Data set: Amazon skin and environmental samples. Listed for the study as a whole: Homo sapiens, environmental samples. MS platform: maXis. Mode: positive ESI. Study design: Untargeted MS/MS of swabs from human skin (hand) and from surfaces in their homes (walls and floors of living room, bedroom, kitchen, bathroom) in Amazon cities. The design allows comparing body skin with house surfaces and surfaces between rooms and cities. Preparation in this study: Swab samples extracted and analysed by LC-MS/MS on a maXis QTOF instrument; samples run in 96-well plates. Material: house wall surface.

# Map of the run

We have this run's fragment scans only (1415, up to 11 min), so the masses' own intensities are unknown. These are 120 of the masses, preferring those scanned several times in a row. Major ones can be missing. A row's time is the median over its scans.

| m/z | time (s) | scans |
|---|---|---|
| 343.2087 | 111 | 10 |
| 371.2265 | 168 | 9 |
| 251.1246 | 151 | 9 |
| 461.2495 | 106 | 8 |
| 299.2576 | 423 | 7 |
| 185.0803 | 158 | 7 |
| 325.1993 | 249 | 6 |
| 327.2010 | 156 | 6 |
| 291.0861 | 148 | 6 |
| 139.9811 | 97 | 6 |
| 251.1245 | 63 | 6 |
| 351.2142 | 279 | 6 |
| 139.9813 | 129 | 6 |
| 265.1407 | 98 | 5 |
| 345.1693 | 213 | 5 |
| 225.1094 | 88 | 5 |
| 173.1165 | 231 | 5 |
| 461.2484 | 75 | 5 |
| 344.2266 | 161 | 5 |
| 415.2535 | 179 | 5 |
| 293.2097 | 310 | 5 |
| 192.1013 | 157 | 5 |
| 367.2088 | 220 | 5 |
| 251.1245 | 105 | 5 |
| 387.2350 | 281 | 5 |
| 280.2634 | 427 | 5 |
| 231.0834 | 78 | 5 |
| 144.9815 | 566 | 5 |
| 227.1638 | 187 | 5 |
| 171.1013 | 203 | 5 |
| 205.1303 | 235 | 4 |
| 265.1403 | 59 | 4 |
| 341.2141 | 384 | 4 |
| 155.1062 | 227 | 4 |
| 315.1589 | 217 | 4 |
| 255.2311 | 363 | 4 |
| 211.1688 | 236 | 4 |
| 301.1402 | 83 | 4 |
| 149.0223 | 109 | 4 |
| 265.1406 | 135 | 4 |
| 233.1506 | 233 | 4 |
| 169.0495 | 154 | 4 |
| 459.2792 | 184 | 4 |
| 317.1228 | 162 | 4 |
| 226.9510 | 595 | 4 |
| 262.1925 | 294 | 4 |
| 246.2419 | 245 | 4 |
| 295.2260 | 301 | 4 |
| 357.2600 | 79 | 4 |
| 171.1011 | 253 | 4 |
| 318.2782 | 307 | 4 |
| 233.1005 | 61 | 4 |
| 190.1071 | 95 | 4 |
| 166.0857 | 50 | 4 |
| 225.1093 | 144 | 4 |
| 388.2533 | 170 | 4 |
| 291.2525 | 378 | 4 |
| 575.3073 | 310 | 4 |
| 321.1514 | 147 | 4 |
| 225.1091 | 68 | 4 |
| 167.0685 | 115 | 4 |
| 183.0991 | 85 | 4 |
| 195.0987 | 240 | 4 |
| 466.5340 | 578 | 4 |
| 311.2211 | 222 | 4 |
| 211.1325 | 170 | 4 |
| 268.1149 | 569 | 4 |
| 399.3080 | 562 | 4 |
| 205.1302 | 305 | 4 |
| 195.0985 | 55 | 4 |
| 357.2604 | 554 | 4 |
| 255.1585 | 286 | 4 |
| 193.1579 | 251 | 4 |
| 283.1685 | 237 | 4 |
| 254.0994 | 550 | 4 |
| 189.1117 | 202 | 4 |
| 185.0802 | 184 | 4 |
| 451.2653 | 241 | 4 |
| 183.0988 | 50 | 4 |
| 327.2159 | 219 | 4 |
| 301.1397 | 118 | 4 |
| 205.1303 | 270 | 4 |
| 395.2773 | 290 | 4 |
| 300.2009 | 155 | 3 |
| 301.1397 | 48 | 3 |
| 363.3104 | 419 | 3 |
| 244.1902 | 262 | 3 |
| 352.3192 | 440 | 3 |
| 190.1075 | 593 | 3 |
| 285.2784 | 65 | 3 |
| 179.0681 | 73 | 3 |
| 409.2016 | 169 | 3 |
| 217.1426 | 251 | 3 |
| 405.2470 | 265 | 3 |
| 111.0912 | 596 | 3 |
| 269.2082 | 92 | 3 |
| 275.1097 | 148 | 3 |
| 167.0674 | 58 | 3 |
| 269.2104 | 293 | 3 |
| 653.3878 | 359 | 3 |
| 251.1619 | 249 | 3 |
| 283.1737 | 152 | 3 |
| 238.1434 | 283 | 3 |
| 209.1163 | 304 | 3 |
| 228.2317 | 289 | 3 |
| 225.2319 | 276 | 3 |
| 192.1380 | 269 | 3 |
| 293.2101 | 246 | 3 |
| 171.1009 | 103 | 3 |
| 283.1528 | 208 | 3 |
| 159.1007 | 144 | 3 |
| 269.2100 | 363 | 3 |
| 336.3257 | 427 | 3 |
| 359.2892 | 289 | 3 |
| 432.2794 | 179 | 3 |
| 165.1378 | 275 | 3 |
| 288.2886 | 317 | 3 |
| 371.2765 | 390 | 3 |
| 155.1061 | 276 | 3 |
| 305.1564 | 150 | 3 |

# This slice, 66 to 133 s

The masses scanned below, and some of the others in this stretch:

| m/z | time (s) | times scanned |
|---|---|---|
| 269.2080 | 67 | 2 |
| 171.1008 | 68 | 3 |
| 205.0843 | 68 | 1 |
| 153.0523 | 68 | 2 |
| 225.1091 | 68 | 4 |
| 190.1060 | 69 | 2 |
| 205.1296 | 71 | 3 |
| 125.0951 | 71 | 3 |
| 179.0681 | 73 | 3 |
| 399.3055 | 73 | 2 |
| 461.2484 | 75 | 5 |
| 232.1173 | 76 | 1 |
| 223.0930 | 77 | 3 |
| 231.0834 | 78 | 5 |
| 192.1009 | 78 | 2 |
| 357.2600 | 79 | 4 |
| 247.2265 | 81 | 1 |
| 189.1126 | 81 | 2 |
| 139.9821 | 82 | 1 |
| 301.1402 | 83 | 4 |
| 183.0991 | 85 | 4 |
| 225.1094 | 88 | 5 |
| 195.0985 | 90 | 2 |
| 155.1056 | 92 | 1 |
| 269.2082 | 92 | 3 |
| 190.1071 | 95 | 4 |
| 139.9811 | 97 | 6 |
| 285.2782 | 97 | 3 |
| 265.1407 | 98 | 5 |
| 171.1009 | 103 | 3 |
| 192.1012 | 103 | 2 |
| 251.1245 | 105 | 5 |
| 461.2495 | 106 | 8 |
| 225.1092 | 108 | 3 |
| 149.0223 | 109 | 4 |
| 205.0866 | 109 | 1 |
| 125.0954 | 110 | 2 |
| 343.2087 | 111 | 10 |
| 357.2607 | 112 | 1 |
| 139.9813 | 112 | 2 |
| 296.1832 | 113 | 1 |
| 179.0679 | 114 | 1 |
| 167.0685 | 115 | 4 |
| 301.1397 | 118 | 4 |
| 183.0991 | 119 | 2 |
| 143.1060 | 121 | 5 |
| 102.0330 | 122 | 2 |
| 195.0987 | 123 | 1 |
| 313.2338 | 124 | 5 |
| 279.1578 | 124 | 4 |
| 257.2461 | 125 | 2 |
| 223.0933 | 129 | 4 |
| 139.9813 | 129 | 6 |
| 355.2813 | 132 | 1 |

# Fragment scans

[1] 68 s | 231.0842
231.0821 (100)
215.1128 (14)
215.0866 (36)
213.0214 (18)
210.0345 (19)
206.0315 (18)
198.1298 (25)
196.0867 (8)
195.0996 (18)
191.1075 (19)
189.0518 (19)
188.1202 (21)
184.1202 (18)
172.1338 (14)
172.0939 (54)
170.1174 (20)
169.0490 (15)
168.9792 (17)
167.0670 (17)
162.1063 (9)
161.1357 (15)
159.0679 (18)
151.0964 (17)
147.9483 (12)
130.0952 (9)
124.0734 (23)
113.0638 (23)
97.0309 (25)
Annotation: Mass differences fit CH2O2 + H2O to 167.0670.

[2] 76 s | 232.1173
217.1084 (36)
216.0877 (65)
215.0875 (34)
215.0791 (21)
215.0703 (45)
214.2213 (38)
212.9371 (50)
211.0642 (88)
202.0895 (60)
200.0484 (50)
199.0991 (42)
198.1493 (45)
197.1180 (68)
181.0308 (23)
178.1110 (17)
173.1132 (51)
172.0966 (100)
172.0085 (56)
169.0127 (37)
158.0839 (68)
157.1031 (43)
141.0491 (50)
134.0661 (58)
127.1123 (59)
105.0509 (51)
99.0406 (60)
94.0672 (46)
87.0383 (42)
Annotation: Ion formula probably C10H18NO5+. This scan alone may not settle the call. Some main peaks are unassigned, so the spectrum may be mixed.

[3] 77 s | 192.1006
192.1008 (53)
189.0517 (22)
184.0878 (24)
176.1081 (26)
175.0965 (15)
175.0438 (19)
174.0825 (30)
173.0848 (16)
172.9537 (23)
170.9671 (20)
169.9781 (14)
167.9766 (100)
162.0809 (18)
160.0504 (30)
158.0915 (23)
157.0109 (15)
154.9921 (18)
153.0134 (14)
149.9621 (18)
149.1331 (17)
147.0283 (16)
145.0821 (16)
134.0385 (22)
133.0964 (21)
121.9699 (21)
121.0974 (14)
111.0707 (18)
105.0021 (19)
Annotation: Unassigned.

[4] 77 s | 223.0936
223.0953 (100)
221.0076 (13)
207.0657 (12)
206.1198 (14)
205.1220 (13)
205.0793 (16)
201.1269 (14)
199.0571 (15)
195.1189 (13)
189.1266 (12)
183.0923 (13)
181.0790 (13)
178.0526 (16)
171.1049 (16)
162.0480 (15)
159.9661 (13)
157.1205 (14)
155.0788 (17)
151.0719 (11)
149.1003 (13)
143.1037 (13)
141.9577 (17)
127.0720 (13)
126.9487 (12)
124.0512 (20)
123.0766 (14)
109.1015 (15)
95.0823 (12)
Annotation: Ion formula probably C10H16NaO4+. This scan alone may not settle the call.

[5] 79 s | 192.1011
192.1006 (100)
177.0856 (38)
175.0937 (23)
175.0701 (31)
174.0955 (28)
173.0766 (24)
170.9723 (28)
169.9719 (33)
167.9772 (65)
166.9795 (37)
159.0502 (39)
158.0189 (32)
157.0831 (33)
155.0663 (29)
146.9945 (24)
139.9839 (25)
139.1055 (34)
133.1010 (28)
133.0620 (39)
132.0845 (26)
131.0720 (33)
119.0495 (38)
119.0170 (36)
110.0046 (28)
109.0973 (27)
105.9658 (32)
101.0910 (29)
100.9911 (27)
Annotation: Ion formula probably C11H14NO2+. This scan alone may not settle the call. Some main peaks are unassigned, so the spectrum may be mixed.

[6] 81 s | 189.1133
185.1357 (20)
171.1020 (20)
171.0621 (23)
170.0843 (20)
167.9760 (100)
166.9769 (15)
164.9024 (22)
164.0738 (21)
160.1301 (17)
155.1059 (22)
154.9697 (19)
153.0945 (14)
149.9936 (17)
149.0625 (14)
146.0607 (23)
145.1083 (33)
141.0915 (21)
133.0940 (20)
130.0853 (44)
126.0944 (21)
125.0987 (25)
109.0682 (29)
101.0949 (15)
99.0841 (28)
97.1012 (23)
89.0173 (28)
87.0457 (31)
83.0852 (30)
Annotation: Ion formula probably C9H17O4+. This scan alone may not settle the call. Some main peaks are unassigned, so the spectrum may be mixed.

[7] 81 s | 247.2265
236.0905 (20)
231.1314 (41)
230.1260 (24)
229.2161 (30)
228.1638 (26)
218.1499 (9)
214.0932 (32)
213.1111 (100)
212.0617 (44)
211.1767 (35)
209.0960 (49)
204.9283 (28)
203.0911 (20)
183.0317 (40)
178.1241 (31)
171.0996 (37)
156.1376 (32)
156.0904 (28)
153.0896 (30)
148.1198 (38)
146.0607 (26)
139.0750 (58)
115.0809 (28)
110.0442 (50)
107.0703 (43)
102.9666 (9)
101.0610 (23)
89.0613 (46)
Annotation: Mass differences fit H2O to 229.2161. Small ions: 107.0703 C4H11O3+.

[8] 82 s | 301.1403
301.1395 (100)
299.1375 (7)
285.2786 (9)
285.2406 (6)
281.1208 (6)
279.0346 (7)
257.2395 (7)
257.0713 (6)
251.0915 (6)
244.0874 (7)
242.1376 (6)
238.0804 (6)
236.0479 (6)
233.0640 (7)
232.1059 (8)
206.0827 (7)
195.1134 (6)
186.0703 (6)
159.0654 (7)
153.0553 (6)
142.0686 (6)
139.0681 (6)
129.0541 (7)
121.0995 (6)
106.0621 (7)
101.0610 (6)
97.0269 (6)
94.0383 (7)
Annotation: Ion formula probably C16H22NaO4+. This scan alone may not settle the call.

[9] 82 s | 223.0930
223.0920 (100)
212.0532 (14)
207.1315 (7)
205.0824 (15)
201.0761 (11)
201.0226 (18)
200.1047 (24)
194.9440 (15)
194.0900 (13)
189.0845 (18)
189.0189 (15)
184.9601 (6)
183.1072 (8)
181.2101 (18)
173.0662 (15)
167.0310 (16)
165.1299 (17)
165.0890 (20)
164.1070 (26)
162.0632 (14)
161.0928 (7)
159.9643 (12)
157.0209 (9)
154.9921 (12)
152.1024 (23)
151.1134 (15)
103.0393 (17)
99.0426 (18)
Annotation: Mass differences fit H2O to 205.0824, C4H8 to 167.0310. Small ions: 103.0393 C4H7O3+.

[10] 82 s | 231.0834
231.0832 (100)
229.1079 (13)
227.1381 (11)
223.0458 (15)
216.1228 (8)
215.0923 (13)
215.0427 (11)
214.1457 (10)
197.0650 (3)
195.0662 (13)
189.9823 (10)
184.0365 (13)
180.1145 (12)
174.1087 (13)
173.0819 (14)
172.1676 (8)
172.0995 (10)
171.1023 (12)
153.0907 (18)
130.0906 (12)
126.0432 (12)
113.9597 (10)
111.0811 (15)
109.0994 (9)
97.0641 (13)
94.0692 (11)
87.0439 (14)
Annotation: Small ions: 87.0439 C4H7O2+.

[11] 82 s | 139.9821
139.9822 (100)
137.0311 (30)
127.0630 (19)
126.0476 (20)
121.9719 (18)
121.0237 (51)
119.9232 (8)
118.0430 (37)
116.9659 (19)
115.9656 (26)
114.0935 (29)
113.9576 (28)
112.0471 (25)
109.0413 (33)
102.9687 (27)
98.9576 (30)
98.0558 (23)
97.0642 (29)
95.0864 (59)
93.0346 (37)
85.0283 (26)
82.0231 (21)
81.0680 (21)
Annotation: Mass differences fit H2O to 121.9719.

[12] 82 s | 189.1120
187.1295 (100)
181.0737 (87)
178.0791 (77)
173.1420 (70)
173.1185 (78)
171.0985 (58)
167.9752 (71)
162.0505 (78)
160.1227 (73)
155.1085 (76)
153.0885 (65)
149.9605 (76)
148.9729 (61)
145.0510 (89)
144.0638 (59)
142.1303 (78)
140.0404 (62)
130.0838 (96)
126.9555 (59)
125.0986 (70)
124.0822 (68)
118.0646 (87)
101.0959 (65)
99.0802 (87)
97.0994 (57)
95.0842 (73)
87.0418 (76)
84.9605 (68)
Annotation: Ion formula probably C9H17O4+. Some main peaks are unassigned, so the spectrum may be mixed.

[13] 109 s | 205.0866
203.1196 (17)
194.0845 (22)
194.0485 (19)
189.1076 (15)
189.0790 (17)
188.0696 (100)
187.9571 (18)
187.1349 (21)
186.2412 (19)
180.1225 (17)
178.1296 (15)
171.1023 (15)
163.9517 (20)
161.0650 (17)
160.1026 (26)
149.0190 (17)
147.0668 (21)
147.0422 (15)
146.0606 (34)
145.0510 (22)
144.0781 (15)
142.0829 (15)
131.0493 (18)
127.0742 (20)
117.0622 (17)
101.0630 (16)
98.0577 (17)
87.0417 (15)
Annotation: Ion formula probably C12H13O3+. This spectrum alone may not be enough to confirm it. Some main peaks are unassigned, so the spectrum may be mixed.

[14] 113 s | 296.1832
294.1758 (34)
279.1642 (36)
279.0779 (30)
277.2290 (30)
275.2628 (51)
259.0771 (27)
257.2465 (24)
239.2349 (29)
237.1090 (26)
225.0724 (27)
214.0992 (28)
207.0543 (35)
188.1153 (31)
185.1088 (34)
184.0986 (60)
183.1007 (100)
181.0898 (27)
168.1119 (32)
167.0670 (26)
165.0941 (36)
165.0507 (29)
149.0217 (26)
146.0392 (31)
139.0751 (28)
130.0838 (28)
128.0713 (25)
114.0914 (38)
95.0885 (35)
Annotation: Mass differences fit C3H9N to 237.1090. Small ions: 128.0713 C6H10NO2+.

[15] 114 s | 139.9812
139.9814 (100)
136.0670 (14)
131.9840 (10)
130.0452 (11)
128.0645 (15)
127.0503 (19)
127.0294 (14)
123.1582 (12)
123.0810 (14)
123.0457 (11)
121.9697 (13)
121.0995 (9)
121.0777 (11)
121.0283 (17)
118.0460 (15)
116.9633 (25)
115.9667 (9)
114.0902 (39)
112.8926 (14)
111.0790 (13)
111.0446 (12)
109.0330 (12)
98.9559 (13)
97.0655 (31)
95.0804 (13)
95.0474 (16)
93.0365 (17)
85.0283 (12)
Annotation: Mass differences fit H2O to 121.9697.

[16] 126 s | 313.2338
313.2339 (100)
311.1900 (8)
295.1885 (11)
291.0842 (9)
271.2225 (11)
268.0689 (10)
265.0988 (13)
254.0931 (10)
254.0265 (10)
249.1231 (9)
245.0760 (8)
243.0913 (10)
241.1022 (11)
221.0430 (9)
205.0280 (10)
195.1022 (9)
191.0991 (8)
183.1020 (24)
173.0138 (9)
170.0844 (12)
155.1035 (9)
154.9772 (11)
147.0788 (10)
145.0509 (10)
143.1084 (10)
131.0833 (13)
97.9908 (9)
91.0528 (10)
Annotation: Mass differences fit C2H2O to 271.2225.

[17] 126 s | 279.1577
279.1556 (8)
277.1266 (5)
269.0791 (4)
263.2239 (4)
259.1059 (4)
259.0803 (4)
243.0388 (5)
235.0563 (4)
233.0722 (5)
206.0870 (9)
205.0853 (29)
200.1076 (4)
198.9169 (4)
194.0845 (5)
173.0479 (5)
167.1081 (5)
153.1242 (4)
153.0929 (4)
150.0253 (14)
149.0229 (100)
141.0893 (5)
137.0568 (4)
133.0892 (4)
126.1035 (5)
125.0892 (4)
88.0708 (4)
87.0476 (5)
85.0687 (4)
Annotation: Tentatively Dibutyl phthalate, CCCCOC(=O)c1ccccc1C(=O)OCCCC or a related isomer (C16H22O4, [M+H]+). Class: Benzene and substituted derivatives.
Possible structures for C16H22O4 [M+H]+ (probability):
- Dibutyl phthalate, CCCCOC(=O)c1ccccc1C(=O)OCCCC, p=0.11
- something else, p=0.89
Peak formulas, by exact mass:
- 205.0853: C12H13O3+ (loss of C4H10O)
- 149.0229: C8H5O3+ (loss of C8H18O)

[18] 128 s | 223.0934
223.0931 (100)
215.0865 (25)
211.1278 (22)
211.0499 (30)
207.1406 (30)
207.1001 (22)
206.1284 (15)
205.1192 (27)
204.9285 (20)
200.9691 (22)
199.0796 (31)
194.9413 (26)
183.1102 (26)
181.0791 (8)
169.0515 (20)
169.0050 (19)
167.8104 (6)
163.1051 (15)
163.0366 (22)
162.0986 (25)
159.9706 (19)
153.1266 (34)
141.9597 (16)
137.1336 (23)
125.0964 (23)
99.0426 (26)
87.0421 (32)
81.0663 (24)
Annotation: Ion formula probably C10H16NaO4+. This scan alone may not settle the call. Some main peaks are unassigned, so the spectrum may be mixed.

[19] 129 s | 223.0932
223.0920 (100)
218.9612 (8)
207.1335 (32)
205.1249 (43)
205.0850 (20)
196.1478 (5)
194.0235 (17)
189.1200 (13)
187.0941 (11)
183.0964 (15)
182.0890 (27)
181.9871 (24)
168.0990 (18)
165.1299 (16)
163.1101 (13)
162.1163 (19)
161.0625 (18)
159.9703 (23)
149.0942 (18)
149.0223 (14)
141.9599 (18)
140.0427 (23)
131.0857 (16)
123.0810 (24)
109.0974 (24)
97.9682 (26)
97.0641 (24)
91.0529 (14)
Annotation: Small ions: 123.0810 C8H11O+.

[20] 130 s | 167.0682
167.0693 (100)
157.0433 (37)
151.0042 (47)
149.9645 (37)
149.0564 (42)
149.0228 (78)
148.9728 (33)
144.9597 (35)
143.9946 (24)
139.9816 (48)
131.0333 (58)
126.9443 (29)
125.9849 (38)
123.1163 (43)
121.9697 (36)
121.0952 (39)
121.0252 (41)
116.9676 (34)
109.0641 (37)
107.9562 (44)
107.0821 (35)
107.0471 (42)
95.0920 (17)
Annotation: Mass differences fit H2O to 149.0564, C2H6O to 121.0252, C2H4O2 to 107.0471.

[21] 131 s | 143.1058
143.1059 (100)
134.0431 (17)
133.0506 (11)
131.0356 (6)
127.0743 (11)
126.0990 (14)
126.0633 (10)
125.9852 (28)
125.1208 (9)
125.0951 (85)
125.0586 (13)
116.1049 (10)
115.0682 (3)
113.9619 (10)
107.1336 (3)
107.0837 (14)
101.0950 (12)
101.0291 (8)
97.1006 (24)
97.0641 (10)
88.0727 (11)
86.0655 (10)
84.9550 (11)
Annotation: Ion formula C8H15O2+; adduct and structure open. This scan alone may not settle the call.

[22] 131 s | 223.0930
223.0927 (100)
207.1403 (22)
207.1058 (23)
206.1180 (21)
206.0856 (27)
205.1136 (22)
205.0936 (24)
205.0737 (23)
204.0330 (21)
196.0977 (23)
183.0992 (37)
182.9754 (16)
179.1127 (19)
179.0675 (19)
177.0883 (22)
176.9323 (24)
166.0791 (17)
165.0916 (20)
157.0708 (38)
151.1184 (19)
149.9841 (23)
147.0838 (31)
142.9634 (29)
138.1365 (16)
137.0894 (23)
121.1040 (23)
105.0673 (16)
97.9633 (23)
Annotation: Ion formula probably C10H16NaO4+. This scan alone may not settle the call. Some main peaks are unassigned, so the spectrum may be mixed.

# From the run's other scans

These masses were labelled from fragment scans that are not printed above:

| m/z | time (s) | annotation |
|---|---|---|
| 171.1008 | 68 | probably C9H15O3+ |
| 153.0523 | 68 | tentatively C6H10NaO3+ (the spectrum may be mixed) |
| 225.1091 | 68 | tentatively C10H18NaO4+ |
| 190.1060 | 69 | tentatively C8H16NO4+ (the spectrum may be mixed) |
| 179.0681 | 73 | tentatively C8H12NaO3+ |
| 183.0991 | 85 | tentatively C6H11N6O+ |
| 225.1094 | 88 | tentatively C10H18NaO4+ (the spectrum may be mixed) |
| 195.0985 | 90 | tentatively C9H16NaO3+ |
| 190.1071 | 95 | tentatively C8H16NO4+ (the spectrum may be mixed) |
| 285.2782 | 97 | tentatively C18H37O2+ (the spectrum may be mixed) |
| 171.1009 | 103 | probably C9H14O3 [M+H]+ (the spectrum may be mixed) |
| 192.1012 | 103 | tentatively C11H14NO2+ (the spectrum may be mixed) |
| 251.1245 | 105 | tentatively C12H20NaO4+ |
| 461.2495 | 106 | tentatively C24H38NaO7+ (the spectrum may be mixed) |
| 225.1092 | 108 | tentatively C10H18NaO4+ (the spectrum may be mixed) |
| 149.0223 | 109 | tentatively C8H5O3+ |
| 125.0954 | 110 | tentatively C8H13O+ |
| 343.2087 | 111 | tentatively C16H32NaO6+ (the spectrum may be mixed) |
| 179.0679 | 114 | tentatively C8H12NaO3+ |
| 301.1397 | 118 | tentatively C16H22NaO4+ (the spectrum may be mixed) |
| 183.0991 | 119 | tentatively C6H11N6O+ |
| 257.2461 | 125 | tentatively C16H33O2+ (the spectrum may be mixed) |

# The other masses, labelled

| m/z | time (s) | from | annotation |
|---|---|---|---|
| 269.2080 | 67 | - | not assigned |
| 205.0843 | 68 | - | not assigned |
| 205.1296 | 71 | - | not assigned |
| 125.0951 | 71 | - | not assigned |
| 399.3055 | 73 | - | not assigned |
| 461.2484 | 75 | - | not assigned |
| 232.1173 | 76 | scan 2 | tentatively C10H18NO5+ (the spectrum may be mixed) |
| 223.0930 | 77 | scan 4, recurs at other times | tentatively C10H16NaO4+ (perhaps background, or a peak's tail) |
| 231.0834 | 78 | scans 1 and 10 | not assigned |
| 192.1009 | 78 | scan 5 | tentatively C11H14NO2+ (the spectrum may be mixed) |
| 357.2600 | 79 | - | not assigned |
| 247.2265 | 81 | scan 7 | not assigned |
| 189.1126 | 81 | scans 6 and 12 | tentatively C9H17O4+ (the spectrum may be mixed) |
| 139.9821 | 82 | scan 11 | not assigned |
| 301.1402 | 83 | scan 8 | tentatively C16H22NaO4+ |
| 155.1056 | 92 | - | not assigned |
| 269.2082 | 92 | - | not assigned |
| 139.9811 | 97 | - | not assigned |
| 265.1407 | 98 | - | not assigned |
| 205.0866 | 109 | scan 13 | tentatively C12H13O3+ (the spectrum may be mixed) |
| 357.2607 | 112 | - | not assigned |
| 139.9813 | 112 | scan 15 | not assigned |
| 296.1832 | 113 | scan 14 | not assigned |
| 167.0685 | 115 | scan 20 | not assigned |
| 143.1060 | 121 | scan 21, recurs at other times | probably C8H15O2+ (perhaps background, or a peak's tail) |
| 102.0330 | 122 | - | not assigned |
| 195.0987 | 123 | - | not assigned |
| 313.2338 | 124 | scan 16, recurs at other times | not assigned (perhaps background, or a peak's tail) |
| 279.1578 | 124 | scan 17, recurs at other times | tentatively Dibutyl phthalate or an isomer, C16H22O4 [M+H]+, usually a lab contaminant (perhaps background, or a peak's tail) |
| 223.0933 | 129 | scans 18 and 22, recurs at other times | tentatively C10H16NaO4+ (the spectrum may be mixed) (perhaps background, or a peak's tail) |
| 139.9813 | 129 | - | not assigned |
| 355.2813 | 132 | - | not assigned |